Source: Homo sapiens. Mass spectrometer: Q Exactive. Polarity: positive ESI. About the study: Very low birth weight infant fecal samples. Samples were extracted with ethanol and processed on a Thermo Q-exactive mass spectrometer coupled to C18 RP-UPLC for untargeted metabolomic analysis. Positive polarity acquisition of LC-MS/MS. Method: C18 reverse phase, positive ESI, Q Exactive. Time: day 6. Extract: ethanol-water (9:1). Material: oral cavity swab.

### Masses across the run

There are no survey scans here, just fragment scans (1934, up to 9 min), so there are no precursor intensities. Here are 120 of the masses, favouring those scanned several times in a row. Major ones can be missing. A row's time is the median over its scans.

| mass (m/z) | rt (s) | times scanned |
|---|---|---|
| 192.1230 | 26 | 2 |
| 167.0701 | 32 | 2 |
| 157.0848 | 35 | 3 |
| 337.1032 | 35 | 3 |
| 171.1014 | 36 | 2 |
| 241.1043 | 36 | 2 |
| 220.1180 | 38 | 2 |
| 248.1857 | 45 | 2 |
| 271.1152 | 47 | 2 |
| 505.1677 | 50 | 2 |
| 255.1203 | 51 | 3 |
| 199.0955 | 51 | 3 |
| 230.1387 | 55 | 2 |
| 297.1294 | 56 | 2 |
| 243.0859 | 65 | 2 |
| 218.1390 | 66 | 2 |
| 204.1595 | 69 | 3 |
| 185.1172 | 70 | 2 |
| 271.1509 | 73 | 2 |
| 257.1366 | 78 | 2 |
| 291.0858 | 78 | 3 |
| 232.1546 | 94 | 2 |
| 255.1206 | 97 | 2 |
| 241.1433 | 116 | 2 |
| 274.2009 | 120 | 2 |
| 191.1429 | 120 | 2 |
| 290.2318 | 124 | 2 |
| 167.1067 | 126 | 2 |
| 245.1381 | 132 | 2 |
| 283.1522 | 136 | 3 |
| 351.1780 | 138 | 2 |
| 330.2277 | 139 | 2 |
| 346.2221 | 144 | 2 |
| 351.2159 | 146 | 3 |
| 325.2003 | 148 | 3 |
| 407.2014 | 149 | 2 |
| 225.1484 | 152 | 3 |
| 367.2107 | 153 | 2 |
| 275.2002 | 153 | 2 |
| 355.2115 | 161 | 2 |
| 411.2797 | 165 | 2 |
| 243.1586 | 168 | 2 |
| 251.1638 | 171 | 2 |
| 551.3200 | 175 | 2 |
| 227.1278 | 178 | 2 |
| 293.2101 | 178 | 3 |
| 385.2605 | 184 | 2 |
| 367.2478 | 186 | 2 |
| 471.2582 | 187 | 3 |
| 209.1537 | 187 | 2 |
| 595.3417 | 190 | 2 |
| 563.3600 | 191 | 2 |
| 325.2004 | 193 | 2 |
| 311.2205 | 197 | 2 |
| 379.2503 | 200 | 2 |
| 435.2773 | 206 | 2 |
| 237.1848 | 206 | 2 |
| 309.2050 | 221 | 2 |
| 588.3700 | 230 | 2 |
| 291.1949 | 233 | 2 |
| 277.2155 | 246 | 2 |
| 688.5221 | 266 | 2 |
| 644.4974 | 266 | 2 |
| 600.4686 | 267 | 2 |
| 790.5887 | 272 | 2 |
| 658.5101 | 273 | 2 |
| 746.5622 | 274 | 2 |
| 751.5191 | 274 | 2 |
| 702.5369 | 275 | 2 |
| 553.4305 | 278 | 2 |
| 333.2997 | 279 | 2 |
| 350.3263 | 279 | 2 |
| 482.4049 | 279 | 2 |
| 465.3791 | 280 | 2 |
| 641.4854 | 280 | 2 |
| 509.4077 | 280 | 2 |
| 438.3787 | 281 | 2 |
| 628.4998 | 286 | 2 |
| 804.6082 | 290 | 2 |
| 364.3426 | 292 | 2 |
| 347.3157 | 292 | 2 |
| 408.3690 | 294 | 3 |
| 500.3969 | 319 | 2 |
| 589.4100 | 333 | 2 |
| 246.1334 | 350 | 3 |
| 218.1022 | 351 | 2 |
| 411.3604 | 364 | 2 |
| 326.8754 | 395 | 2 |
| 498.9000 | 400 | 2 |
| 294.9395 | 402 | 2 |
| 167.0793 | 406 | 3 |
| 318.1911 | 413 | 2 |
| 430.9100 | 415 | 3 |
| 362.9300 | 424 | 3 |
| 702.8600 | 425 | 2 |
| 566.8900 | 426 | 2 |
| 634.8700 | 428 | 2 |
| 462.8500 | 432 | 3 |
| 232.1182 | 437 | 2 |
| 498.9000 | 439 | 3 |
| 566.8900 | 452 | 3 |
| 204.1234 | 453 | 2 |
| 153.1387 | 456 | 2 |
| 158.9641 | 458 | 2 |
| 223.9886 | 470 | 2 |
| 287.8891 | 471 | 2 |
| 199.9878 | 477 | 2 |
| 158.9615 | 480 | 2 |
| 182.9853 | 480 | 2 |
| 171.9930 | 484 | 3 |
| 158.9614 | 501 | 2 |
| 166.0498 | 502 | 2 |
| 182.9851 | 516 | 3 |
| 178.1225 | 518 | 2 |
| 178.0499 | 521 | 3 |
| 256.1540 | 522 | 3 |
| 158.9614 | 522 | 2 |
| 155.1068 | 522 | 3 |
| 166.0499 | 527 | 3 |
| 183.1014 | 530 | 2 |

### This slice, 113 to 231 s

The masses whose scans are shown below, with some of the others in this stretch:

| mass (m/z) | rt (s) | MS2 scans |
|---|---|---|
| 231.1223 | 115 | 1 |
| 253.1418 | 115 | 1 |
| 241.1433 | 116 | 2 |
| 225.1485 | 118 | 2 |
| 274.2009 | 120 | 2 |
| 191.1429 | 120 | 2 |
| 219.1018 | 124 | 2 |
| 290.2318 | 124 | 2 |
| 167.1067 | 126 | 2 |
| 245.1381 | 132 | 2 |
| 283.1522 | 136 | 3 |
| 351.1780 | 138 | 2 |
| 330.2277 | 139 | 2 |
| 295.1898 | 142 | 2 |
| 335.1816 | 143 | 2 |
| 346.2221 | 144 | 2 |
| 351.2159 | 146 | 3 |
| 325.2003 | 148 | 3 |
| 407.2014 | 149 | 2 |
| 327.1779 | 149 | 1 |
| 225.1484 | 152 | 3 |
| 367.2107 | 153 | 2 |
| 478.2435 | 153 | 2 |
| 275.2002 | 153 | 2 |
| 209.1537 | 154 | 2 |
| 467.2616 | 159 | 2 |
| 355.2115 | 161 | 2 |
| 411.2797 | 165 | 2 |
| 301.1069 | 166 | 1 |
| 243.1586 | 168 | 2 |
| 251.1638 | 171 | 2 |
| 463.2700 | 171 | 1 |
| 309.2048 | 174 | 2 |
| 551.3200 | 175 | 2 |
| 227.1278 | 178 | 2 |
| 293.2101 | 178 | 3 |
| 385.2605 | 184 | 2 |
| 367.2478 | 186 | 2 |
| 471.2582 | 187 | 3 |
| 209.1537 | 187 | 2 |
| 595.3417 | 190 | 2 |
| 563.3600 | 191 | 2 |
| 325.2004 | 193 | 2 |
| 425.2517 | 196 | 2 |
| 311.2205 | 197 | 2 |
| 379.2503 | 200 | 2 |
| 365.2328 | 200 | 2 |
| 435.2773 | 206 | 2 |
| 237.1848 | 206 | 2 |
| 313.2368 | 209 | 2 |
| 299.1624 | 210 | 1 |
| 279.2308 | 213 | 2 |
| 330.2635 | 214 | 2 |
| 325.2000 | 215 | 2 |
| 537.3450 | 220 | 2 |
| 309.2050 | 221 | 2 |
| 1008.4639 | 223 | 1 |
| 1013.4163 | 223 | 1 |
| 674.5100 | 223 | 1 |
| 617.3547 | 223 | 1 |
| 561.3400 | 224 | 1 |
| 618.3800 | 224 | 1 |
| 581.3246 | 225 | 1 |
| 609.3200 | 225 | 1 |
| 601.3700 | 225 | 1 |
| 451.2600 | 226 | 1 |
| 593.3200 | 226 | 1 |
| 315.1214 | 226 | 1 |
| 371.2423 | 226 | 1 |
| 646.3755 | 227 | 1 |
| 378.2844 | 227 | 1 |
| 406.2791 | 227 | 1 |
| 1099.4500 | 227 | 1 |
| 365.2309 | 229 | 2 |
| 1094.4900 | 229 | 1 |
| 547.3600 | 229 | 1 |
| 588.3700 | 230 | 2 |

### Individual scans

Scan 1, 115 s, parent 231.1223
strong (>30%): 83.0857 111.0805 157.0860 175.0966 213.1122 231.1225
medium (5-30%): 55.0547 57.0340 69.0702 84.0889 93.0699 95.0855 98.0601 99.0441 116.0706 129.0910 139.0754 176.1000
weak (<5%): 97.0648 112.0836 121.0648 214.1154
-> C11H19O5+; most likely C11H18O5 as [M+H]+. No structure assigned. Confidence 0.89.
Structure candidates for C11H18O5 [M+H]+, most likely first: 8-(oxiran-2-ylmethoxy)-8-oxooctanoic acid, O=C(O)CCCCCCC(=O)OCC1CO1 (0.28); none of these (0.72)
Peak assignments: 55.0547 C4H7+ loss of C7H12O5; 57.0340 C3H5O+ loss of C8H14O4; 69.0702 C5H9+ loss of C6H10O5; 83.0857 C6H11+ loss of C5H8O5; 93.0699 C7H9+ loss of C4H10O5; 95.0855 C7H11+ loss of C4H8O5; 99.0441 C5H7O2+ loss of C6H12O3; 111.0805 C7H11O+ loss of C4H8O4; 121.0648 C8H9O+; 129.0910 C7H13O2+ loss of C4H6O3; 139.0754 C8H11O2+ loss of C3H8O3; 157.0860 C8H13O3+ loss of C3H6O2; 175.0966 C8H15O4+ loss of C3H4O; 213.1122 C11H17O4+ loss of H2O; 231.1225 precursor

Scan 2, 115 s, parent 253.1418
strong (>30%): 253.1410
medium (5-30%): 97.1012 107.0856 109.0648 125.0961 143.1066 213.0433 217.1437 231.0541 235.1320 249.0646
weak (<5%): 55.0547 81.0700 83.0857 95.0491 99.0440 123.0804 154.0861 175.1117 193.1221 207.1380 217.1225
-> Precursor loses H2O to 235.1320. By mass alone: 107.0856 C8H11+, 97.1012 C7H13+, 83.0857 C6H11+, 81.0700 C6H9+, 55.0547 C4H7+.

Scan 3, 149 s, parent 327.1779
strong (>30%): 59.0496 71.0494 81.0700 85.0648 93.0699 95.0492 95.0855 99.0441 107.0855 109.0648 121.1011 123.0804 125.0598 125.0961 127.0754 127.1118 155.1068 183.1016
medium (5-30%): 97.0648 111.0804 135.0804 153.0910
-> Ranked ion formulas (unconfirmed): C15H28NaO6+, score 0.11. By mass alone: 155.1068 C9H15O2+, 125.0598 C7H9O2+, 107.0855 C8H11+, 95.0855 C7H11+, 93.0699 C7H9+, 81.0700 C6H9+, 71.0494 C4H7O+, 59.0496 C3H7O+.

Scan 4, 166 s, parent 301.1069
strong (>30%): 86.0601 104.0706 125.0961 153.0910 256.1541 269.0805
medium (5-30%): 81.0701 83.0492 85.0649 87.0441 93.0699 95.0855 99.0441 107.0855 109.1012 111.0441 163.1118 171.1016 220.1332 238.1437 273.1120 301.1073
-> Ion formula probably C17H17O5+. This ion alone may not settle the call.

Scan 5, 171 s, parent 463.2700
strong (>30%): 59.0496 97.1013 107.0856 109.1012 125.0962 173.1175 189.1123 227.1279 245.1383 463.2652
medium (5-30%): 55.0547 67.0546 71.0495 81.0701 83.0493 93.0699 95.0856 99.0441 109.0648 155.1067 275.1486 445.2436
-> Ranked ion formulas (unconfirmed): C26H39O7+, score 0.47. By mass alone: 173.1175 C9H17O3+, 109.1012 C8H13+, 107.0856 C8H11+, 99.0441 C5H7O2+, 97.1013 C7H13+, 95.0856 C7H11+, 93.0699 C7H9+, 83.0493 C5H7O+, 81.0701 C6H9+, 71.0495 C4H7O+, 67.0546 C5H7+, 59.0496 C3H7O+, 55.0547 C4H7+.

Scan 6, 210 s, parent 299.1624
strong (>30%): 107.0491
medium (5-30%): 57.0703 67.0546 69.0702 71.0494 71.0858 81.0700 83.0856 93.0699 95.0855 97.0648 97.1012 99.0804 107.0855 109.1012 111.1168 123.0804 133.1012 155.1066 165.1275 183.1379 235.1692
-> Ion formula probably C17H24NaO3+. This ion alone may not settle the call. Confidence 0.75.
Peak assignments: 57.0703 C4H9+; 67.0546 C5H7+; 69.0702 C5H9+; 71.0494 C4H7O+; 71.0858 C5H11+; 81.0700 C6H9+; 83.0856 C6H11+; 93.0699 C7H9+; 95.0855 C7H11+; 97.0648 C6H9O+; 97.1012 C7H13+; 99.0804 C6H11O+; 107.0491 C7H7O+ loss of C10H17NaO2; 107.0855 C8H11+ loss of C9H13NaO3; 109.1012 C8H13+ loss of C9H11NaO3; 111.1168 C8H15+ loss of C9H9NaO3; 155.1066 C9H15O2+ loss of C8H9NaO; 165.1275 C11H17O+ loss of C6H7NaO2; 183.1379 C11H19O2+ loss of C6H5NaO; 235.1692 C15H23O2+ loss of C2HNaO

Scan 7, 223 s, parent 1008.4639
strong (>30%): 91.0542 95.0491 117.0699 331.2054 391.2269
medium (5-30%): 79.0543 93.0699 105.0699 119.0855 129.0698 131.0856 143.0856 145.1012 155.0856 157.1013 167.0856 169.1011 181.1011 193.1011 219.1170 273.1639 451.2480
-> By mass alone: 169.1011 C13H13+, 157.1013 C12H13+, 155.0856 C12H11+, 145.1012 C11H13+, 143.0856 C11H11+, 131.0856 C10H11+, 129.0698 C10H9+, 119.0855 C9H11+, 117.0699 C9H9+, 105.0699 C8H9+, 93.0699 C7H9+, 91.0542 C7H7+, 79.0543 C6H7+.

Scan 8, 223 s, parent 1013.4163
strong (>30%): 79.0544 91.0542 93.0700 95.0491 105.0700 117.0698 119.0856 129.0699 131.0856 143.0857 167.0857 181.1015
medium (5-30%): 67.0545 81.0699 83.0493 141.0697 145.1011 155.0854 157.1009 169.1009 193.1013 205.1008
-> By mass alone: 169.1009 C13H13+, 157.1009 C12H13+, 155.0854 C12H11+, 145.1011 C11H13+, 143.0857 C11H11+, 141.0697 C11H9+, 131.0856 C10H11+, 129.0699 C10H9+, 119.0856 C9H11+, 117.0698 C9H9+, 105.0700 C8H9+, 93.0700 C7H9+, 91.0542 C7H7+, 83.0493 C5H7O+, 81.0699 C6H9+, 79.0544 C6H7+, 67.0545 C5H7+.

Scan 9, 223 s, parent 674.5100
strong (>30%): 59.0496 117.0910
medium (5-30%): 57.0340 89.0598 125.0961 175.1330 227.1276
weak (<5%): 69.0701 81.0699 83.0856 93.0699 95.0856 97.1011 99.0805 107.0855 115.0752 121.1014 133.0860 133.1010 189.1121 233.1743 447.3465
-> Likely PPG (11), CC(O)COC(C)COC(C)COC(C)COC(C)COC(C)COC(C)COC(C)COC(C)COC(C)COC(C)CO (C33H68O12, [M+NH4]+). Confidence 0.86. Class: Organooxygen compounds.
Structure candidates for C33H68O12 [M+NH4]+, most likely first: PPG (11), CC(O)COC(C)COC(C)COC(C)COC(C)COC(C)COC(C)COC(C)COC(C)COC(C)COC(C)CO (0.86); none of these (0.14)
Peak assignments: 57.0340 C3H5O+; 59.0496 C3H7O+; 89.0598 C4H9O2+ (piece *COC(C)CO); 97.1011 C7H13+; 107.0855 C8H11+; 115.0752 C6H11O2+; 117.0910 C6H13O2+; 175.1330 C9H19O3+; 227.1276 C12H19O4+; 233.1743 C12H25O4+

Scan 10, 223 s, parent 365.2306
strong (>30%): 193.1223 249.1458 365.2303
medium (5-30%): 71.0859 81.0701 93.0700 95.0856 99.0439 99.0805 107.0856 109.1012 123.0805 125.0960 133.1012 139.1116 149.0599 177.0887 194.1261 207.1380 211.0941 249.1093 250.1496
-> Ion formula probably C21H33O5+. A better scan would help confirm this. Confidence 0.86.
Peak assignments: 71.0859 C5H11+; 81.0701 C6H9+; 93.0700 C7H9+; 95.0856 C7H11+; 99.0439 C5H7O2+; 99.0805 C6H11O+; 107.0856 C8H11+; 109.1012 C8H13+; 139.1116 C9H15O+; 149.0599 C9H9O2+; 193.1223 C12H17O2+ loss of C9H16O3; 207.1380 C13H19O2+ loss of C8H14O3; 365.2303 precursor

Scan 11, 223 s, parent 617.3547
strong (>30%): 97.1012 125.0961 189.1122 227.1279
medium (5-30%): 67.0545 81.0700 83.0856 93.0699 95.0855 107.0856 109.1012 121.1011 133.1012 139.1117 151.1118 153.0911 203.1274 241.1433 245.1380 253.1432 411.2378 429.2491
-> Ion formula probably C31H53O12+.
Peak assignments: 67.0545 C5H7+; 81.0700 C6H9+; 83.0856 C6H11+; 93.0699 C7H9+; 95.0855 C7H11+; 97.1012 C7H13+; 107.0856 C8H11+; 109.1012 C8H13+; 139.1117 C9H15O+; 151.1118 C10H15O+; 153.0911 C9H13O2+; 189.1122 C9H17O4+; 203.1274 C10H19O4+; 227.1279 C12H19O4+; 241.1433 C13H21O4+; 245.1380 C12H21O5+; 253.1432 C14H21O4+; 411.2378 C22H35O7+; 429.2491 C22H37O8+ loss of C9H16O4

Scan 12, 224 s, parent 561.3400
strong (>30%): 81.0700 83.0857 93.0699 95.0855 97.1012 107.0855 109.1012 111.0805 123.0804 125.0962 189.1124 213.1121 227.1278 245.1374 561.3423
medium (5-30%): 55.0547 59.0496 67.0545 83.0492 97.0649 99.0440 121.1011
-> Ion formula probably C30H50NaO8+. This spectrum alone may not be enough to confirm it. Confidence 0.54.
Peak assignments: 55.0547 C4H7+; 59.0496 C3H7O+; 67.0545 C5H7+; 81.0700 C6H9+; 83.0492 C5H7O+; 83.0857 C6H11+; 93.0699 C7H9+; 95.0855 C7H11+; 97.0649 C6H9O+; 97.1012 C7H13+; 99.0440 C5H7O2+; 107.0855 C8H11+; 109.1012 C8H13+; 111.0805 C7H11O+; 189.1124 C9H17O4+; 213.1121 C11H17O4+; 227.1278 C12H19O4+; 245.1374 C12H21O5+; 561.3423 precursor

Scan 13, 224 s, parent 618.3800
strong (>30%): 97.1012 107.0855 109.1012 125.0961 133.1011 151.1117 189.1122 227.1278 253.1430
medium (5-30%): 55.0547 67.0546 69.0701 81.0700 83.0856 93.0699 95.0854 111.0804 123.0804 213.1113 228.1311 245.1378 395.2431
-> Ranked ion formulas (unconfirmed): C38H52NO6+, score 0.18. By mass alone: 109.1012 C8H13+, 107.0855 C8H11+, 97.1012 C7H13+, 95.0854 C7H11+, 93.0699 C7H9+, 83.0856 C6H11+, 81.0700 C6H9+, 69.0701 C5H9+, 67.0546 C5H7+, 55.0547 C4H7+.

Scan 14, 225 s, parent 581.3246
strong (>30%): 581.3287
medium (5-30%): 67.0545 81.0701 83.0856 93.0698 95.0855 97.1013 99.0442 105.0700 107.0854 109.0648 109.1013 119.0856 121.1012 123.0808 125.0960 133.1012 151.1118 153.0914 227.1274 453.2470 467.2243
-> Ranked ion formulas (unconfirmed): C38H45O5+, score 0.34; C26H49N2O12+, score 0.08. By mass alone: 119.0856 C9H11+, 109.1013 C8H13+, 107.0854 C8H11+, 105.0700 C8H9+, 99.0442 C5H7O2+, 97.1013 C7H13+, 95.0855 C7H11+, 93.0698 C7H9+, 83.0856 C6H11+, 81.0701 C6H9+, 67.0545 C5H7+.

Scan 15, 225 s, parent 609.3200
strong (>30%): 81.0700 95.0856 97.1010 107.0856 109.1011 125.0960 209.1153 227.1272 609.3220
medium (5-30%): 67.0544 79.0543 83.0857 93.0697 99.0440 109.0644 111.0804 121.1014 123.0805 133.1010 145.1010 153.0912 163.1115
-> Ranked ion formulas (unconfirmed): C39H45O6+, score 0.36. By mass alone: 145.1010 C11H13+, 109.1011 C8H13+, 107.0856 C8H11+, 97.1010 C7H13+, 95.0856 C7H11+, 93.0697 C7H9+, 83.0857 C6H11+, 81.0700 C6H9+, 79.0543 C6H7+, 67.0544 C5H7+.

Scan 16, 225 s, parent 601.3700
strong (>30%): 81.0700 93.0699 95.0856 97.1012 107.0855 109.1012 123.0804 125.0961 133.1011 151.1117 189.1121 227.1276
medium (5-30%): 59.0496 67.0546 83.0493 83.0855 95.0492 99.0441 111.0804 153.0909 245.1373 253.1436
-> Ranked ion formulas (unconfirmed): C28H58O11P+, score 0.14; C30H53N2O10+, score 0.12; C33H54NaO8+, score 0.08. By mass alone: 109.1012 C8H13+, 107.0855 C8H11+, 97.1012 C7H13+, 95.0856 C7H11+, 93.0699 C7H9+, 83.0855 C6H11+, 83.0493 C5H7O+, 81.0700 C6H9+, 67.0546 C5H7+, 59.0496 C3H7O+.

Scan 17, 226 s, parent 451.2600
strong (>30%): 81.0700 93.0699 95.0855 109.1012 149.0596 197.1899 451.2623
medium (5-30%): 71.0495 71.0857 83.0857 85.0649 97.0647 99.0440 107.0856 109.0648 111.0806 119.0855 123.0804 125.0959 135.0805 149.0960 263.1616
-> Ranked ion formulas (unconfirmed): C27H35N2O4+, score 0.14. By mass alone: 119.0855 C9H11+, 111.0806 C7H11O+, 109.1012 C8H13+, 107.0856 C8H11+, 95.0855 C7H11+, 93.0699 C7H9+, 85.0649 C5H9O+, 83.0857 C6H11+, 81.0700 C6H9+, 71.0857 C5H11+, 71.0495 C4H7O+.

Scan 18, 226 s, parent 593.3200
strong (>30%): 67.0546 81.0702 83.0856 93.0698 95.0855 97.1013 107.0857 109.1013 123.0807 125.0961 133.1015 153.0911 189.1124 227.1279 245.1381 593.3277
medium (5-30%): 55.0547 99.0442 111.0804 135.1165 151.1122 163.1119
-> By mass alone: 163.1119 C11H15O+, 151.1122 C10H15O+, 135.1165 C10H15+, 109.1013 C8H13+, 107.0857 C8H11+, 99.0442 C5H7O2+, 97.1013 C7H13+, 95.0855 C7H11+, 93.0698 C7H9+, 83.0856 C6H11+, 81.0702 C6H9+, 67.0546 C5H7+, 55.0547 C4H7+.

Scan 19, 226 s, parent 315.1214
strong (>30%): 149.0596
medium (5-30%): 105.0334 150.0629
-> Likely Diethylene glycol dibenzoate, O=C(OCCOCCOC(=O)c1ccccc1)c1ccccc1 (C18H18O5, [M+H]+). Confidence 0.84.
Structure candidates for C18H18O5 [M+H]+, most likely first: Diethylene glycol dibenzoate, O=C(OCCOCCOC(=O)c1ccccc1)c1ccccc1 (0.84); none of these (0.16)
Peak assignments: 105.0334 C7H5O+ benzoyl; 149.0596 C9H9O2+ (piece *CCOC(=O)c1ccccc1)

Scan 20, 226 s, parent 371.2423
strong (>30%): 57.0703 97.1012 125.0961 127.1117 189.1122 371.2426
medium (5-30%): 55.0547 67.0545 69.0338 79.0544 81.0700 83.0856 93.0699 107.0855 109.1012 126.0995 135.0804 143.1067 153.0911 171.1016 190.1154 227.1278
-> Ion formula probably C20H35O6+. Confidence 0.88.
Peak assignments: 55.0547 C4H7+; 57.0703 C4H9+; 67.0545 C5H7+; 69.0338 C4H5O+; 79.0544 C6H7+; 81.0700 C6H9+; 83.0856 C6H11+; 93.0699 C7H9+; 97.1012 C7H13+; 107.0855 C8H11+; 109.1012 C8H13+; 127.1117 C8H15O+; 143.1067 C8H15O2+; 153.0911 C9H13O2+; 171.1016 C9H15O3+; 189.1122 C9H17O4+ loss of C11H18O2; 227.1278 C12H19O4+ loss of C8H16O2; 371.2426 precursor

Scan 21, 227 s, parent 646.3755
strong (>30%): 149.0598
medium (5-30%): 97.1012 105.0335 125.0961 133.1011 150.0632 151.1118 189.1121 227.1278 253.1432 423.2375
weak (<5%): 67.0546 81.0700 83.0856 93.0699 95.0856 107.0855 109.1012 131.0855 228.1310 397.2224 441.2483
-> Ion formula probably C32H56NO12+. A better scan would help confirm this. Confidence 0.54.
Peak assignments: 97.1012 C7H13+; 105.0335 C7H5O+; 107.0855 C8H11+; 109.1012 C8H13+; 149.0598 C9H9O2+; 151.1118 C10H15O+; 189.1121 C9H17O4+; 227.1278 C12H19O4+; 253.1432 C14H21O4+; 423.2375 C23H35O7+; 441.2483 C23H37O8+

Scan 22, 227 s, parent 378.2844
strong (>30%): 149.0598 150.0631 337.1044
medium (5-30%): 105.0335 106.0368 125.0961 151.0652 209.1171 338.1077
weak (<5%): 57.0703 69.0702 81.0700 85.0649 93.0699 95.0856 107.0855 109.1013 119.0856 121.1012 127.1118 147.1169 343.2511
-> Ion formula C19H40NO6+; adduct and structure open. A better scan would help confirm this. Much of the strong signal is not assigned to this ion.

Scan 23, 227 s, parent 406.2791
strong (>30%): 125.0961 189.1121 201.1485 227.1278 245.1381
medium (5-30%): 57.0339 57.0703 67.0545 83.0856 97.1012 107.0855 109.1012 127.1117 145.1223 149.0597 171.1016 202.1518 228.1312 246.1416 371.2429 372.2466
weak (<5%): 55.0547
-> Ion formula probably C20H40NO7+.
Peak assignments: 55.0547 C4H7+; 57.0339 C3H5O+; 57.0703 C4H9+; 67.0545 C5H7+; 83.0856 C6H11+; 97.1012 C7H13+; 107.0855 C8H11+; 109.1012 C8H13+; 127.1117 C8H15O+; 145.1223 C8H17O2+; 149.0597 C9H9O2+; 171.1016 C9H15O3+; 189.1121 C9H17O4+; 201.1485 C11H21O3+; 245.1381 C12H21O5+ loss of C8H19NO2; 371.2429 C20H35O6+ loss of H2O + NH3

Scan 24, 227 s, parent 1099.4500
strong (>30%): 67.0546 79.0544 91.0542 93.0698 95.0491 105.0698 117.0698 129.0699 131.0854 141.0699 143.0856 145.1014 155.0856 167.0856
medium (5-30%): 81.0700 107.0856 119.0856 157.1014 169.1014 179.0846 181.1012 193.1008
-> By mass alone: 169.1014 C13H13+, 157.1014 C12H13+, 155.0856 C12H11+, 145.1014 C11H13+, 143.0856 C11H11+, 141.0699 C11H9+, 131.0854 C10H11+, 129.0699 C10H9+, 119.0856 C9H11+, 117.0698 C9H9+, 107.0856 C8H11+, 105.0698 C8H9+, 93.0698 C7H9+, 91.0542 C7H7+, 81.0700 C6H9+, 79.0544 C6H7+, 67.0546 C5H7+.

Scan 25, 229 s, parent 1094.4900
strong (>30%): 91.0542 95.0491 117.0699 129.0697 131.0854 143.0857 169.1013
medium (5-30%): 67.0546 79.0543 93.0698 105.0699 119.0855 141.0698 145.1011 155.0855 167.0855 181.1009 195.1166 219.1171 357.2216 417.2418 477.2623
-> By mass alone: 169.1013 C13H13+, 155.0855 C12H11+, 145.1011 C11H13+, 143.0857 C11H11+, 141.0698 C11H9+, 131.0854 C10H11+, 129.0697 C10H9+, 119.0855 C9H11+, 117.0699 C9H9+, 105.0699 C8H9+, 93.0698 C7H9+, 91.0542 C7H7+, 79.0543 C6H7+, 67.0546 C5H7+.

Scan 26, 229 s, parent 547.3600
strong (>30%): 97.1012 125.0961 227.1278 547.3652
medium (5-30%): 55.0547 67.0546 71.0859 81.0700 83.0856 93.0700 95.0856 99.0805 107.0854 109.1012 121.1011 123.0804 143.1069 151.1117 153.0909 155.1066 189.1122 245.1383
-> Ion formula probably C32H51O7+. This ion alone may not settle the call. Confidence 0.56.
Peak assignments: 55.0547 C4H7+; 67.0546 C5H7+; 71.0859 C5H11+; 81.0700 C6H9+; 83.0856 C6H11+; 93.0700 C7H9+; 95.0856 C7H11+; 97.1012 C7H13+; 99.0805 C6H11O+; 107.0854 C8H11+; 109.1012 C8H13+; 143.1069 C8H15O2+; 151.1117 C10H15O+; 153.0909 C9H13O2+; 155.1066 C9H15O2+; 189.1122 C9H17O4+; 227.1278 C12H19O4+; 245.1383 C12H21O5+; 547.3652 precursor

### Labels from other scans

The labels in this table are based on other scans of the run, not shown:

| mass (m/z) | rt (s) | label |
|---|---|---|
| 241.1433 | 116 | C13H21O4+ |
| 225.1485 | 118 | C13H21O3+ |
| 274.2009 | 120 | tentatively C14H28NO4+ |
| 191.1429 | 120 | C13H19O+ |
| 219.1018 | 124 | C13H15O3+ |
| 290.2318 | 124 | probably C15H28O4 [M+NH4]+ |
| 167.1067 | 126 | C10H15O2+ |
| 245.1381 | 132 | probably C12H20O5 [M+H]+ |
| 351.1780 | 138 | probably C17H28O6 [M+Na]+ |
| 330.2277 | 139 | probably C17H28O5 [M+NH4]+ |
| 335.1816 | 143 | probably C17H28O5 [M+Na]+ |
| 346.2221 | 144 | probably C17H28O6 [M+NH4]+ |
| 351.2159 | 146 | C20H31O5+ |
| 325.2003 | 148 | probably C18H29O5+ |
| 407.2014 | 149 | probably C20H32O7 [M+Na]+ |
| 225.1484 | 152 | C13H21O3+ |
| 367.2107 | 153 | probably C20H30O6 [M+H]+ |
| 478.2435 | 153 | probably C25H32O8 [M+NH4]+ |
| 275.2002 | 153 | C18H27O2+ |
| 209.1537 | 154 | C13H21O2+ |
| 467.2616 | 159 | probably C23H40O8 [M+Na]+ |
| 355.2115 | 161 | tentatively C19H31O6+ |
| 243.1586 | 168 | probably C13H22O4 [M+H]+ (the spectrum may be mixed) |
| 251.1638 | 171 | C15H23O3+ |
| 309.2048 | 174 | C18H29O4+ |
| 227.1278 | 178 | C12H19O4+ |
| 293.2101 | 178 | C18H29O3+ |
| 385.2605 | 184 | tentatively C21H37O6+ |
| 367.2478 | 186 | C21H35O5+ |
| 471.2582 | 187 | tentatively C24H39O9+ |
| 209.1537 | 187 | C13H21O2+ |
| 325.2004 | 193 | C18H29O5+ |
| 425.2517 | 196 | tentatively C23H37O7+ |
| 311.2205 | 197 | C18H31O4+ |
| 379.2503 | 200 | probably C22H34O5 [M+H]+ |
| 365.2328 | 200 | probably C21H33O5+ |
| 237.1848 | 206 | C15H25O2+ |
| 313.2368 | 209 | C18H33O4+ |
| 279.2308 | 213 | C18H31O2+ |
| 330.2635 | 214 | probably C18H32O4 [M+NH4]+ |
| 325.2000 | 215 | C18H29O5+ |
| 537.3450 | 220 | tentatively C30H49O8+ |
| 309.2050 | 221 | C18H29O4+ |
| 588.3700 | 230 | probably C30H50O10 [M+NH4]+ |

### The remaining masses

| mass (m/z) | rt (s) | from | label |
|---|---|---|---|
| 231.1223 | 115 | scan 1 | probably C11H18O5 [M+H]+ |
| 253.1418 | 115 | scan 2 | not assigned |
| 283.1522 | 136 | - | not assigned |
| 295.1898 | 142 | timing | probably [M+H-H2O]+ of the molecule that gives 330.2277 (C17H28O5) |
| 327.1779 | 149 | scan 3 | not assigned |
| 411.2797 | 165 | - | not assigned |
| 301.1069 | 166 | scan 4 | tentatively C17H17O5+ |
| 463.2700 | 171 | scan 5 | not assigned |
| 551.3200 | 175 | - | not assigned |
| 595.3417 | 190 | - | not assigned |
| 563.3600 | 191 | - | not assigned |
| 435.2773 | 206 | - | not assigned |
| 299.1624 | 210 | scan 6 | tentatively C17H24NaO3+ |
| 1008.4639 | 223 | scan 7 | not assigned |
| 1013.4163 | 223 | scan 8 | not assigned |
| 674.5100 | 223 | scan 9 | likely PPG (11), C33H68O12 [M+NH4]+, usually a lab contaminant |
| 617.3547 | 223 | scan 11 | tentatively C31H53O12+ |
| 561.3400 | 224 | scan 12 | tentatively C30H50NaO8+ |
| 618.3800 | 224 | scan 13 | not assigned |
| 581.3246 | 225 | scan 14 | not assigned |
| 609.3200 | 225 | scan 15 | not assigned |
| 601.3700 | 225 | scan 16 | not assigned |
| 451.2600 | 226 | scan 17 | not assigned |
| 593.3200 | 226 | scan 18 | not assigned |
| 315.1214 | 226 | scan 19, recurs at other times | likely Diethylene glycol dibenzoate, C18H18O5 [M+H]+, usually a lab contaminant (perhaps background, or a peak's tail) |
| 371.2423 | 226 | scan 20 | tentatively C20H35O6+ |
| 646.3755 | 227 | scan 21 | tentatively C32H56NO12+ |
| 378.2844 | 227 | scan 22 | probably C19H40NO6+ (the spectrum may be mixed) |
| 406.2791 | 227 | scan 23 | tentatively C20H40NO7+ |
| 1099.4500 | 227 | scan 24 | not assigned |
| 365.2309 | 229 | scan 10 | tentatively C21H33O5+ |
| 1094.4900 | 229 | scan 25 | not assigned |
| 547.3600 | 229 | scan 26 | tentatively C32H51O7+ |

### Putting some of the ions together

- At 139 s, 2 masses probably come from one molecule, C17H28O5: 330.2277 [M+NH4]+ and 295.1898 [M+H-H2O]+.